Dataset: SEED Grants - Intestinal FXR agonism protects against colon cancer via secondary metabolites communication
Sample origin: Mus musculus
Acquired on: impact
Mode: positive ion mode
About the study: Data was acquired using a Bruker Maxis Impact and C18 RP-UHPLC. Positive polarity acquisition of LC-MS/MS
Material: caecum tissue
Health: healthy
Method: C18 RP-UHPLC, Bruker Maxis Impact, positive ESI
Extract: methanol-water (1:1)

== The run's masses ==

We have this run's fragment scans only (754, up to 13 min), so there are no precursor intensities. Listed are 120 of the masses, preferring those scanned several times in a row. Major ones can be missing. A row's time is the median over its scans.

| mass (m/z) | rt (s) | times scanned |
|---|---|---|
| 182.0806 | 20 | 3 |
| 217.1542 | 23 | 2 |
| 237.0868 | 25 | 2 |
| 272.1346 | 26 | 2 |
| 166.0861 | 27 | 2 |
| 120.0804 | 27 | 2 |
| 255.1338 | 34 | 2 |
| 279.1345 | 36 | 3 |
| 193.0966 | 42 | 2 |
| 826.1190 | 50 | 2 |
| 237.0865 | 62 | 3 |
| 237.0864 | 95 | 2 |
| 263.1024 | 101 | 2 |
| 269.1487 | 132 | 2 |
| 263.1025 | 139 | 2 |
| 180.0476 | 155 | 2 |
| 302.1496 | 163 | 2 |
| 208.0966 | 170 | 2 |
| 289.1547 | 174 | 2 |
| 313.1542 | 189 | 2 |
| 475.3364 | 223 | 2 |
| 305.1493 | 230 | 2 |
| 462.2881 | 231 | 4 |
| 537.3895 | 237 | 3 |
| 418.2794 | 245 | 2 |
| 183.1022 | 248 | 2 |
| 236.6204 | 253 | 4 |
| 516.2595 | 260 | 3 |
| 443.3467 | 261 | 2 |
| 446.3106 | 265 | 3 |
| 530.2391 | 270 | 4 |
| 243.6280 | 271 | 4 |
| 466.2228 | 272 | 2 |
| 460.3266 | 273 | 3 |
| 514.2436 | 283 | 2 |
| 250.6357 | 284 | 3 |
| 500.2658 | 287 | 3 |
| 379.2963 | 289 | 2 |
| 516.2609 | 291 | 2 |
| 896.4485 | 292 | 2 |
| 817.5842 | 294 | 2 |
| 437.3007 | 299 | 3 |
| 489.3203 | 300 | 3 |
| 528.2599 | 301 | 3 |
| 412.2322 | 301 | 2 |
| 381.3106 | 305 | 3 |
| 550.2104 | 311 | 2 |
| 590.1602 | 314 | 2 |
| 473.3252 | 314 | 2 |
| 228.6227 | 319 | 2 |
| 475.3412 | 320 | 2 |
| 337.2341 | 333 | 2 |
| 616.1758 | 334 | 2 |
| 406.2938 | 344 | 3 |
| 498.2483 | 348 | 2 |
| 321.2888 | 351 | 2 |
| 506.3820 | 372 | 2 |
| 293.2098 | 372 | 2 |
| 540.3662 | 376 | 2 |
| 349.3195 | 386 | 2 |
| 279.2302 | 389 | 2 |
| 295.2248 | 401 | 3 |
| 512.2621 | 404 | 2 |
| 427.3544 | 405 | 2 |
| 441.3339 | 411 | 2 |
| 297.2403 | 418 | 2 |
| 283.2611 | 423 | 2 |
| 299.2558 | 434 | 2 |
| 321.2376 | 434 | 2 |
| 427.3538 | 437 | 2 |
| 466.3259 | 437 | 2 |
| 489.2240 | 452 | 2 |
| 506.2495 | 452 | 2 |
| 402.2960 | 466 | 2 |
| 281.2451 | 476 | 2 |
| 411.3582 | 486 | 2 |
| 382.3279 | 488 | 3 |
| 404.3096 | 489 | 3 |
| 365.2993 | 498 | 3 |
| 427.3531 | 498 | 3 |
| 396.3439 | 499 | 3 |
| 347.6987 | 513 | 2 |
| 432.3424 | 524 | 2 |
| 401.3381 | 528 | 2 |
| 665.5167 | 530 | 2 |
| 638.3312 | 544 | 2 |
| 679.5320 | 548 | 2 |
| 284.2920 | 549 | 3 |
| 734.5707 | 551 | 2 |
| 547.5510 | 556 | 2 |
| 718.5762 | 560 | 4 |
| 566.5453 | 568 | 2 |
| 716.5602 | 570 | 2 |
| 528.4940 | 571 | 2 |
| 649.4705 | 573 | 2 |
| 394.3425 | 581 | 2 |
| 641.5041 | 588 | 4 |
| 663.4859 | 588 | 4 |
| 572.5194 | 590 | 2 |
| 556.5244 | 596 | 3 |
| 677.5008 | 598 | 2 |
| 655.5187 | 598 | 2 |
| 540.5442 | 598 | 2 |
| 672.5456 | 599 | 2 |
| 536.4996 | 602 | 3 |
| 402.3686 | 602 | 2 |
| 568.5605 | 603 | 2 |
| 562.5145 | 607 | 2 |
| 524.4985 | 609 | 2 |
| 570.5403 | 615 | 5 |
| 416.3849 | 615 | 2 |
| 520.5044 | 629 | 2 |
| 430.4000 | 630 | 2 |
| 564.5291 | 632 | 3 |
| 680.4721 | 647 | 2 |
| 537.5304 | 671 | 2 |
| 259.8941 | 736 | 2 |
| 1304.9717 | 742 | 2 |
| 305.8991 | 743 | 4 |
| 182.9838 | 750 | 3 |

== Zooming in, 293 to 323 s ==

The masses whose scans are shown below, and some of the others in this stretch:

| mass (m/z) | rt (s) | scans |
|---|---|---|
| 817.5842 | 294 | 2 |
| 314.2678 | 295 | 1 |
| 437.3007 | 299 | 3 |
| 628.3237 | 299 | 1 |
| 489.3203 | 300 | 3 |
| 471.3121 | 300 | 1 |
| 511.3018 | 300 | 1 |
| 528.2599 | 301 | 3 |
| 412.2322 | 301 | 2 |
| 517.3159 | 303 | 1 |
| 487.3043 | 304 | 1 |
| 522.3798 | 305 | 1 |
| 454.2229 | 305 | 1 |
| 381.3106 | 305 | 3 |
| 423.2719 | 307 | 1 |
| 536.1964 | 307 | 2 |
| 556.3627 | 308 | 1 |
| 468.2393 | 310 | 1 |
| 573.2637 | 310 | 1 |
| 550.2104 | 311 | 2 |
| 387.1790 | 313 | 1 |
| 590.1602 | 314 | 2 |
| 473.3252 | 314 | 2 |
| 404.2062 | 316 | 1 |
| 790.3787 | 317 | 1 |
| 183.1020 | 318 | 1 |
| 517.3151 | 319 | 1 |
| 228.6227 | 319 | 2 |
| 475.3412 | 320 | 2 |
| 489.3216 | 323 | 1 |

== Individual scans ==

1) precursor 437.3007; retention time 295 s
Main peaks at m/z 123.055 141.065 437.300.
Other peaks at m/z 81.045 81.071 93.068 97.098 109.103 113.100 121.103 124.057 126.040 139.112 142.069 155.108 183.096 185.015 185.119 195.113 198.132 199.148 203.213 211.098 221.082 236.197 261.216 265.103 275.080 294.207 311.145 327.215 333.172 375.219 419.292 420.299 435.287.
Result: Likely formula C24H40N2O5 ([M+H]+, ion C24H41N2O5+).
Assigned peaks: 437.300 precursor | 419.292 C24H39N2O4+ (H2O lost) | 327.215 C18H31O5+ | 294.207 C17H28NO3+ | 265.103 C14H17O5+ | 261.216 C13H29N2O3+ | 236.197 C15H26NO+ | 203.213 C11H27N2O+ | 199.148 C15H19+ | 195.113 C10H15N2O2+ | 183.096 C5H15N2O5+ | 155.108 C9H15O2+ | 141.065 C6H9N2O2+ | 139.112 C9H15O+ | 126.040 C2H8NO5+ | 123.055 C6H7N2O+ | 93.068 C7H9+ | 81.071 C6H9+ | 81.045 C4H5N2+

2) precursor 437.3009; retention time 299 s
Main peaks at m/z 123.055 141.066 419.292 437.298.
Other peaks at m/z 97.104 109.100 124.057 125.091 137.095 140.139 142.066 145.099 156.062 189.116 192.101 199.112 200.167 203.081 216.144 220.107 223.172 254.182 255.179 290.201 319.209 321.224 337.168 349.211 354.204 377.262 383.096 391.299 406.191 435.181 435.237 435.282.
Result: Likely formula C24H40N2O5 ([M+H]+, ion C24H41N2O5+). This scan alone may not settle the call.
Assigned peaks: 437.298 precursor | 419.292 C24H39N2O4+ (H2O lost) | 377.262 C23H37O4+ (CH4N2O lost) | 349.211 C19H29N2O4+ (C5H12O lost) | 203.081 C11H11N2O2+ | 199.112 C14H15O+ | 192.101 C11H14NO2+ | 145.099 C11H13+ | 141.066 C6H9N2O2+ | 137.095 C9H13O+ | 123.055 C6H7N2O+ | 109.100 C8H13+

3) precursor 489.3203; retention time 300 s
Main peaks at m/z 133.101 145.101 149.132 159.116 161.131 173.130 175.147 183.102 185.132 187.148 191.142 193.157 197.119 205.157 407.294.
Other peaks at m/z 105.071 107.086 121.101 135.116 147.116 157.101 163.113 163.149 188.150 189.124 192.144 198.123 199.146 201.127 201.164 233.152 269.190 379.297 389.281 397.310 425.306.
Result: Likely formula C29H44O6 ([M+H]+, ion C29H45O6+).
Assigned peaks: 425.306 C28H41O3+ (CH2O2 + H2O lost) | 407.294 C28H39O2+ | 397.310 C27H41O2+ (C2H4O4 lost) | 389.281 C28H37O+ | 379.297 C27H39O+ | 269.190 C19H25O+ | 233.152 C15H21O2+ | 205.157 C14H21O+ | 201.164 C15H21+ | 201.127 C14H17O+ | 199.146 C15H19+ | 197.119 C11H17O3+ | 193.157 C13H21O+ | 191.142 C13H19O+ | 189.124 C13H17O+ | 187.148 C14H19+ | 185.132 C14H17+ | 183.102 C10H15O3+ | 175.147 C13H19+ | 173.130 C13H17+ | 163.149 C12H19+ | 161.131 C12H17+ | 159.116 C12H15+ | 157.101 C12H13+ | 149.132 C11H17+ | 147.116 C11H15+ | 145.101 C11H13+ | 135.116 C10H15+ | 133.101 C10H13+ | 121.101 C9H13+ | 107.086 C8H11+ | 105.071 C8H9+
Chance of each structure for C29H44O6 [M+H]+: CC1(C)CCC2(C(=O)O)CCC3=C(CCC4C3(C)CCC3C4(C)CC(O)C(O)C3(C)C(=O)O)C2C1 0.15 | not listed 0.85

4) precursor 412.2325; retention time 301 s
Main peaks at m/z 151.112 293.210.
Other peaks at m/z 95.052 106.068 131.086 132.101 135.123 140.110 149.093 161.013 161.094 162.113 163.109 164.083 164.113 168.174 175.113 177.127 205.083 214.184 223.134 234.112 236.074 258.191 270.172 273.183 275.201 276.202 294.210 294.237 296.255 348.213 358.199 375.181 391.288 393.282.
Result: Tentative composition C21H34NO7+. This scan alone may not settle the call.
Assigned peaks: 358.199 C21H28NO4+ (3 H2O lost) | 348.213 C20H30NO4+ (CH2O2 + H2O lost) | 296.255 C18H34NO2+ | 293.210 C18H29O3+ | 275.201 C18H27O2+ | 273.183 C18H25O2+ | 270.172 C14H24NO4+ | 236.074 C8H14NO7+ | 234.112 C13H16NO3+ | 223.134 C13H19O3+ | 205.083 C12H13O3+ | 177.127 C12H17O+ | 175.113 C12H15O+ | 168.174 C11H22N+ | 162.113 C7H16NO3+ | 161.094 C11H13O+ | 151.112 C10H15O+ | 132.101 C6H14NO2+ | 131.086 C10H11+

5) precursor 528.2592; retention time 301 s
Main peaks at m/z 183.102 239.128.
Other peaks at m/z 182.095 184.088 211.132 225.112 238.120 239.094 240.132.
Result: Tentative formulas, best first: C26H42NO8S+ 0.14; C29H38NO8+ 0.08.

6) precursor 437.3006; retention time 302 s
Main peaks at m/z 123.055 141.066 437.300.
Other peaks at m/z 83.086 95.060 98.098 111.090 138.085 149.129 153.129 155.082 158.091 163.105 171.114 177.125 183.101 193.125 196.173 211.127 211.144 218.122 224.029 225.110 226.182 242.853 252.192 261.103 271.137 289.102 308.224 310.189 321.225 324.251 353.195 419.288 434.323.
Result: Likely formula C24H40N2O5 ([M+H]+, ion C24H41N2O5+). This scan alone may not settle the call.
Assigned peaks: 437.300 precursor | 419.288 C24H39N2O4+ (H2O lost) | 324.251 C19H34NO3+ | 252.192 C15H26NO2+ | 226.182 C13H24NO2+ | 225.110 C12H17O4+ | 211.144 C11H19N2O2+ | 211.127 C7H19N2O5+ | 183.101 C10H15O3+ | 177.125 C12H17O+ | 171.114 C8H15N2O2+ | 163.105 C6H15N2O3+ | 155.082 C7H11N2O2+ | 149.129 C6H17N2O2+ | 141.066 C6H9N2O2+ | 123.055 C6H7N2O+ | 111.090 C6H11N2+ | 95.060 C5H7N2+ | 83.086 C6H11+

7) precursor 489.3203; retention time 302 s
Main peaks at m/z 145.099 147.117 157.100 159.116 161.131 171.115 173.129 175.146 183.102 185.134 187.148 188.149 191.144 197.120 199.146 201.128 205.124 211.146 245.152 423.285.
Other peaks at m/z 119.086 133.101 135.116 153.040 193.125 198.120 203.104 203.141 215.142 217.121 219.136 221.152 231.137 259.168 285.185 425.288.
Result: Tentative composition C29H45O6+.
Assigned peaks: 425.288 C24H41O6+ (C5H4 lost) | 423.285 C28H39O3+ | 285.185 C19H25O2+ | 259.168 C17H23O2+ | 245.152 C16H21O2+ | 231.137 C15H19O2+ | 221.152 C14H21O2+ | 219.136 C14H19O2+ | 217.121 C14H17O2+ | 215.142 C15H19O+ | 211.146 C16H19+ | 203.141 C14H19O+ | 203.104 C13H15O2+ | 201.128 C14H17O+ | 199.146 C15H19+ | 191.144 C13H19O+ | 187.148 C14H19+ | 185.134 C14H17+ | 183.102 C10H15O3+ | 175.146 C13H19+ | 171.115 C13H15+ | 161.131 C12H17+ | 159.116 C12H15+ | 157.100 C12H13+ | 153.040 C4H9O6+ | 147.117 C11H15+ | 145.099 C11H13+ | 135.116 C10H15+ | 133.101 C10H13+ | 119.086 C9H11+

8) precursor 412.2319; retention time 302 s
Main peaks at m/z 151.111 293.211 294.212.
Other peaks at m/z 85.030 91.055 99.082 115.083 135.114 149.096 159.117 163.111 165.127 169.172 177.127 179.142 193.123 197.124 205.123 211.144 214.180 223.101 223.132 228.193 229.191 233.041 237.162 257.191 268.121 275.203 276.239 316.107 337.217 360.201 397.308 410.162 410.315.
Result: Tentative composition C21H34NO7+. This scan alone may not settle the call.
Assigned peaks: 360.201 C17H30NO7+ (C4H4 lost) | 293.211 C18H29O3+ | 257.191 C18H25O+ | 237.162 C18H21+ | 228.193 C13H26NO2+ | 223.132 C13H19O3+ | 214.180 C12H24NO2+ | 205.123 C13H17O2+ | 193.123 C12H17O2+ | 179.142 C12H19O+ | 177.127 C12H17O+ | 165.127 C11H17O+ | 163.111 C11H15O+ | 159.117 C12H15+ | 151.111 C10H15O+ | 149.096 C10H13O+ | 99.082 C6H11O+ | 91.055 C7H7+ | 85.030 C4H5O2+

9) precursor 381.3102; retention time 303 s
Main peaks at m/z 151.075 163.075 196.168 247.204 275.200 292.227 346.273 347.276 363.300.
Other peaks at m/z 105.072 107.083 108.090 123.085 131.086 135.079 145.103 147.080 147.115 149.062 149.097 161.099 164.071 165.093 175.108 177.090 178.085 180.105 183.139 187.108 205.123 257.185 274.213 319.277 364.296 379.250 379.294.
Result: Tentative composition C22H41N2O3+.
Assigned peaks: 363.300 C22H39N2O2+ (H2O lost) | 346.273 C22H36NO2+ (H2O + NH3 lost) | 292.227 C18H30NO2+ (C4H11NO lost) | 257.185 C13H25N2O3+ | 247.204 C17H27O+ | 205.123 C13H17O2+ | 196.168 C12H22NO+ | 187.108 C8H15N2O3+ | 183.139 C11H19O2+ | 178.085 C10H12NO2+ | 177.090 C11H13O2+ | 175.108 C7H15N2O3+ | 164.071 C9H10NO2+ | 163.075 C10H11O2+ | 151.075 C9H11O2+ | 149.097 C10H13O+ | 147.115 C11H15+ | 147.080 C10H11O+ | 135.079 C9H11O+ | 131.086 C10H11+

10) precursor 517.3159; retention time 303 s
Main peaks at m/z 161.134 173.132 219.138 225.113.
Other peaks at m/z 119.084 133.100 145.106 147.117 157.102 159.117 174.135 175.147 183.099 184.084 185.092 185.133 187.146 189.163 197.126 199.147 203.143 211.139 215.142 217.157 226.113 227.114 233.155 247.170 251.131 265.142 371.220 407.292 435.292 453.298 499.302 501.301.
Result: Tentative composition C30H45O7+.
Assigned peaks: 499.302 C30H43O6+ (H2O lost) | 453.298 C29H41O4+ (CH2O2 + H2O lost) | 435.292 C29H39O3+ | 407.292 C28H39O2+ | 371.220 C23H31O4+ | 265.142 C15H21O4+ | 247.170 C16H23O2+ | 225.113 C12H17O4+ | 219.138 C14H19O2+ | 217.157 C15H21O+ | 215.142 C15H19O+ | 203.143 C14H19O+ | 199.147 C15H19+ | 189.163 C14H21+ | 187.146 C14H19+ | 185.133 C14H17+ | 183.099 C10H15O3+ | 175.147 C13H19+ | 173.132 C13H17+ | 159.117 C12H15+ | 157.102 C12H13+ | 147.117 C11H15+ | 133.100 C10H13+ | 119.084 C9H11+

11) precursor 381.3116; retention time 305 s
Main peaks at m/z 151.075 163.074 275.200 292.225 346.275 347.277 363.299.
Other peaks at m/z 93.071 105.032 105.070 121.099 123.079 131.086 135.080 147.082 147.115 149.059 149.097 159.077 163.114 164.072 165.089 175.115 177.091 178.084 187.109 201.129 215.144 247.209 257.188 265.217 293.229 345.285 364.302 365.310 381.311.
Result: Tentative composition C22H41N2O3+.
Assigned peaks: 381.311 precursor | 363.299 C22H39N2O2+ (H2O lost) | 346.275 C22H36NO2+ (H2O + NH3 lost) | 345.285 C22H37N2O+ (2 H2O lost) | 292.225 C18H30NO2+ (C4H11NO lost) | 265.217 C17H29O2+ | 257.188 C13H25N2O3+ | 187.109 C13H15O+ | 178.084 C10H12NO2+ | 177.091 C11H13O2+ | 165.089 C10H13O2+ | 163.074 C10H11O2+ | 159.077 C6H11N2O3+ | 151.075 C9H11O2+ | 149.097 C10H13O+ | 149.059 C9H9O2+ | 147.115 C11H15+ | 135.080 C9H11O+ | 131.086 C10H11+ | 123.079 C8H11O+ | 121.099 C9H13+ | 105.070 C8H9+ | 105.032 C7H5O+ | 93.071 C7H9+

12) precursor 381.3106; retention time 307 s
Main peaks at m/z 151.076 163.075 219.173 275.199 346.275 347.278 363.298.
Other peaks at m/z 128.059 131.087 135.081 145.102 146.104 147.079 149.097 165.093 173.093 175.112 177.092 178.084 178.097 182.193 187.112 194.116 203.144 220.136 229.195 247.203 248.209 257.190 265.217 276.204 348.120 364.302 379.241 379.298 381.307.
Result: Tentative composition C22H41N2O3+.
Assigned peaks: 381.307 precursor | 363.298 C22H39N2O2+ (H2O lost) | 346.275 C22H36NO2+ (H2O + NH3 lost) | 265.217 C17H29O2+ | 219.173 C15H23O+ | 203.144 C14H19O+ | 194.116 C11H16NO2+ | 187.112 C13H15O+ | 178.084 C10H12NO2+ | 177.092 C11H13O2+ | 175.112 C12H15O+ | 173.093 C7H13N2O3+ | 163.075 C10H11O2+ | 151.076 C9H11O2+ | 149.097 C10H13O+ | 147.079 C10H11O+ | 145.102 C11H13+ | 135.081 C9H11O+ | 131.087 C10H11+

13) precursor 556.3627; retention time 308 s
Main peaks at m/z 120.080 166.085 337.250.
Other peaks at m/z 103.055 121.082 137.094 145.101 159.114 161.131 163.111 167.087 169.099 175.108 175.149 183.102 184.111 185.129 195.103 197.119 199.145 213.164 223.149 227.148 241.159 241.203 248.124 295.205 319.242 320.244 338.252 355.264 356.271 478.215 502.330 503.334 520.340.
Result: Phe-CA, CC(CCC(=O)NC(Cc1ccccc1)C(=O)O)C1CCC2C3C(O)CC4CC(O)CCC4(C)C3CC(O)C12C or a close isomer (C33H49NO6, [M+H]+). Class: Steroids and steroid derivatives.
Assigned peaks: 520.340 C33H46NO4+ (2 H2O lost) | 502.330 C33H44NO3+ (3 H2O lost) | 355.264 C24H35O2+ | 337.250 C24H33O+ | 319.242 C24H31+ | 295.205 C21H27O+ | 241.159 C17H21O+ | 223.149 C17H19+ | 213.164 C16H21+ | 199.145 C15H19+ | 184.111 C13H14N+ | 183.102 C10H15O3+ | 175.149 C13H19+ | 169.099 C13H13+ | 166.085 C9H12NO2+ | 163.111 C11H15O+ | 161.131 C12H17+ | 159.114 C12H15+ | 145.101 C11H13+ | 137.094 C9H13O+ | 120.080 C8H10N+
Chance of each structure for C33H49NO6 [M+H]+: Phe-CA, CC(CCC(=O)NC(Cc1ccccc1)C(=O)O)C1CCC2C3C(O)CC4CC(O)CCC4(C)C3CC(O)C12C 0.10 | Phe-gMCA, CC(CCC(=O)NC(Cc1ccccc1)C(=O)O)C1CCC2C3C(O)C(O)C4CC(O)CCC4(C)C3CCC12C (in silico) 0.03 | not listed 0.87

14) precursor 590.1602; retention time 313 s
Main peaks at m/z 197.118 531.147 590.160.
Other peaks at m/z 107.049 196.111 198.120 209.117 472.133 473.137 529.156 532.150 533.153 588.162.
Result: Tentative formulas, best first: C26H28N3O13+ 0.17.

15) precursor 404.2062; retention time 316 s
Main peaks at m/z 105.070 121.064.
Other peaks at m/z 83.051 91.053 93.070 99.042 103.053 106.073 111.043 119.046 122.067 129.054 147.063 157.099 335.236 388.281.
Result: Likely formula C22H26O6 ([M+NH4]+, ion C22H30NO6+).
Assigned peaks: 129.054 C6H9O3+ | 121.064 C8H9O+ | 111.043 C6H7O2+ | 105.070 C8H9+ | 93.070 C7H9+ | 91.053 C7H7+ | 83.051 C5H7O+
Chance of each structure for C22H26O6 [M+NH4]+: Cc1ccc(C2OC3COC(c4ccc(C)cc4)OC3C(C(O)CO)O2)cc1 0.46 | Cc1ccc(C2OCC(C(O)C(O)C3COC(c4ccc(C)cc4)O3)O2)cc1 0.08 | Cc1ccccc1C1OC2COC(c3ccccc3C)OC2C(C(O)CO)O1 0.05 | Cc1ccc(C2OCC(C3OC(c4ccc(C)cc4)OC3C(O)CO)O2)cc1 0.05 | not listed 0.36

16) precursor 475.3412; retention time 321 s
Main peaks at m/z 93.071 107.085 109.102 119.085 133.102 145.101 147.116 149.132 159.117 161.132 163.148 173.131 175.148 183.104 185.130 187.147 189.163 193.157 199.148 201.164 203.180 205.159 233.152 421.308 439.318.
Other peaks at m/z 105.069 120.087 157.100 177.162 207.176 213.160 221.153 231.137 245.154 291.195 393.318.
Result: Likely formula C29H46O5 ([M+H]+, ion C29H47O5+). Class: Prenol lipids.
Assigned peaks: 439.318 C29H43O3+ (2 H2O lost) | 421.308 C29H41O2+ (3 H2O lost) | 291.195 C18H27O3+ | 245.154 C16H21O2+ | 233.152 C15H21O2+ | 231.137 C15H19O2+ | 221.153 C14H21O2+ | 205.159 C14H21O+ | 203.180 C15H23+ | 201.164 C15H21+ | 199.148 C15H19+ | 193.157 C13H21O+ | 189.163 C14H21+ | 187.147 C14H19+ | 185.130 C14H17+ | 177.162 C13H21+ | 175.148 C13H19+ | 173.131 C13H17+ | 163.148 C12H19+ | 161.132 C12H17+ | 159.117 C12H15+ | 157.100 C12H13+ | 149.132 C11H17+ | 147.116 C11H15+ | 145.101 C11H13+ | 133.102 C10H13+ | 119.085 C9H11+ | 109.102 C8H13+ | 107.085 C8H11+ | 105.069 C8H9+ | 93.071 C7H9+

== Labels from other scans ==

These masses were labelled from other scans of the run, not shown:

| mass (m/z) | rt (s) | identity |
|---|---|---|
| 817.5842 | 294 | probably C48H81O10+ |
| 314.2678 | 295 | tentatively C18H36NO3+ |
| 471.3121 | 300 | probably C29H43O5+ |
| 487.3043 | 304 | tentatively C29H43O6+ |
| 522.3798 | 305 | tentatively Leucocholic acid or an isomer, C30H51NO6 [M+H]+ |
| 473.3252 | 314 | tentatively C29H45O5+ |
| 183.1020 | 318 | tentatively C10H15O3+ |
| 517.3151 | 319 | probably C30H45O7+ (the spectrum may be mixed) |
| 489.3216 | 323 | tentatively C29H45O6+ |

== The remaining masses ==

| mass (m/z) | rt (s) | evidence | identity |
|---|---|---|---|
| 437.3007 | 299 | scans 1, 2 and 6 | probably C24H40N2O5 [M+H]+ |
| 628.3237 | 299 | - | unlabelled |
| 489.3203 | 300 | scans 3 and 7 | probably C29H44O6 [M+H]+ |
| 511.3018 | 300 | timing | probably [M+Na]+ of the molecule that gives 489.3203 (C29H44O6) |
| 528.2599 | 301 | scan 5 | unlabelled |
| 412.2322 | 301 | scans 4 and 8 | tentatively C21H34NO7+ |
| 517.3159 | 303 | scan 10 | tentatively C30H45O7+ |
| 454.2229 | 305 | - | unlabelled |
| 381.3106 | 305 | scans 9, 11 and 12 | tentatively C22H41N2O3+ |
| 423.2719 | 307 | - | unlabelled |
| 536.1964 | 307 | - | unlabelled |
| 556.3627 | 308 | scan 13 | Phe-CA or an isomer, C33H49NO6 [M+H]+ |
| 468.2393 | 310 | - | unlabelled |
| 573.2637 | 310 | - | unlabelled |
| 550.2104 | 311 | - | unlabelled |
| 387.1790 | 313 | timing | probably [M+H]+ of the molecule that gives 404.2062 (C22H26O6) |
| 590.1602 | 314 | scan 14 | unlabelled |
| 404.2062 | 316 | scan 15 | probably C22H26O6 [M+NH4]+ |
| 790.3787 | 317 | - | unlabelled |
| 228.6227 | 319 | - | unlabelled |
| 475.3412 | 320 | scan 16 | probably C29H46O5 [M+H]+ |

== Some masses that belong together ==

- At 300 s, 2 masses probably come from one molecule, C29H44O6: 489.3203 [M+H]+ and 511.3018 [M+Na]+.
- At 316 s, 2 masses probably come from one molecule, C22H26O6: 404.2062 [M+NH4]+ and 387.1790 [M+H]+.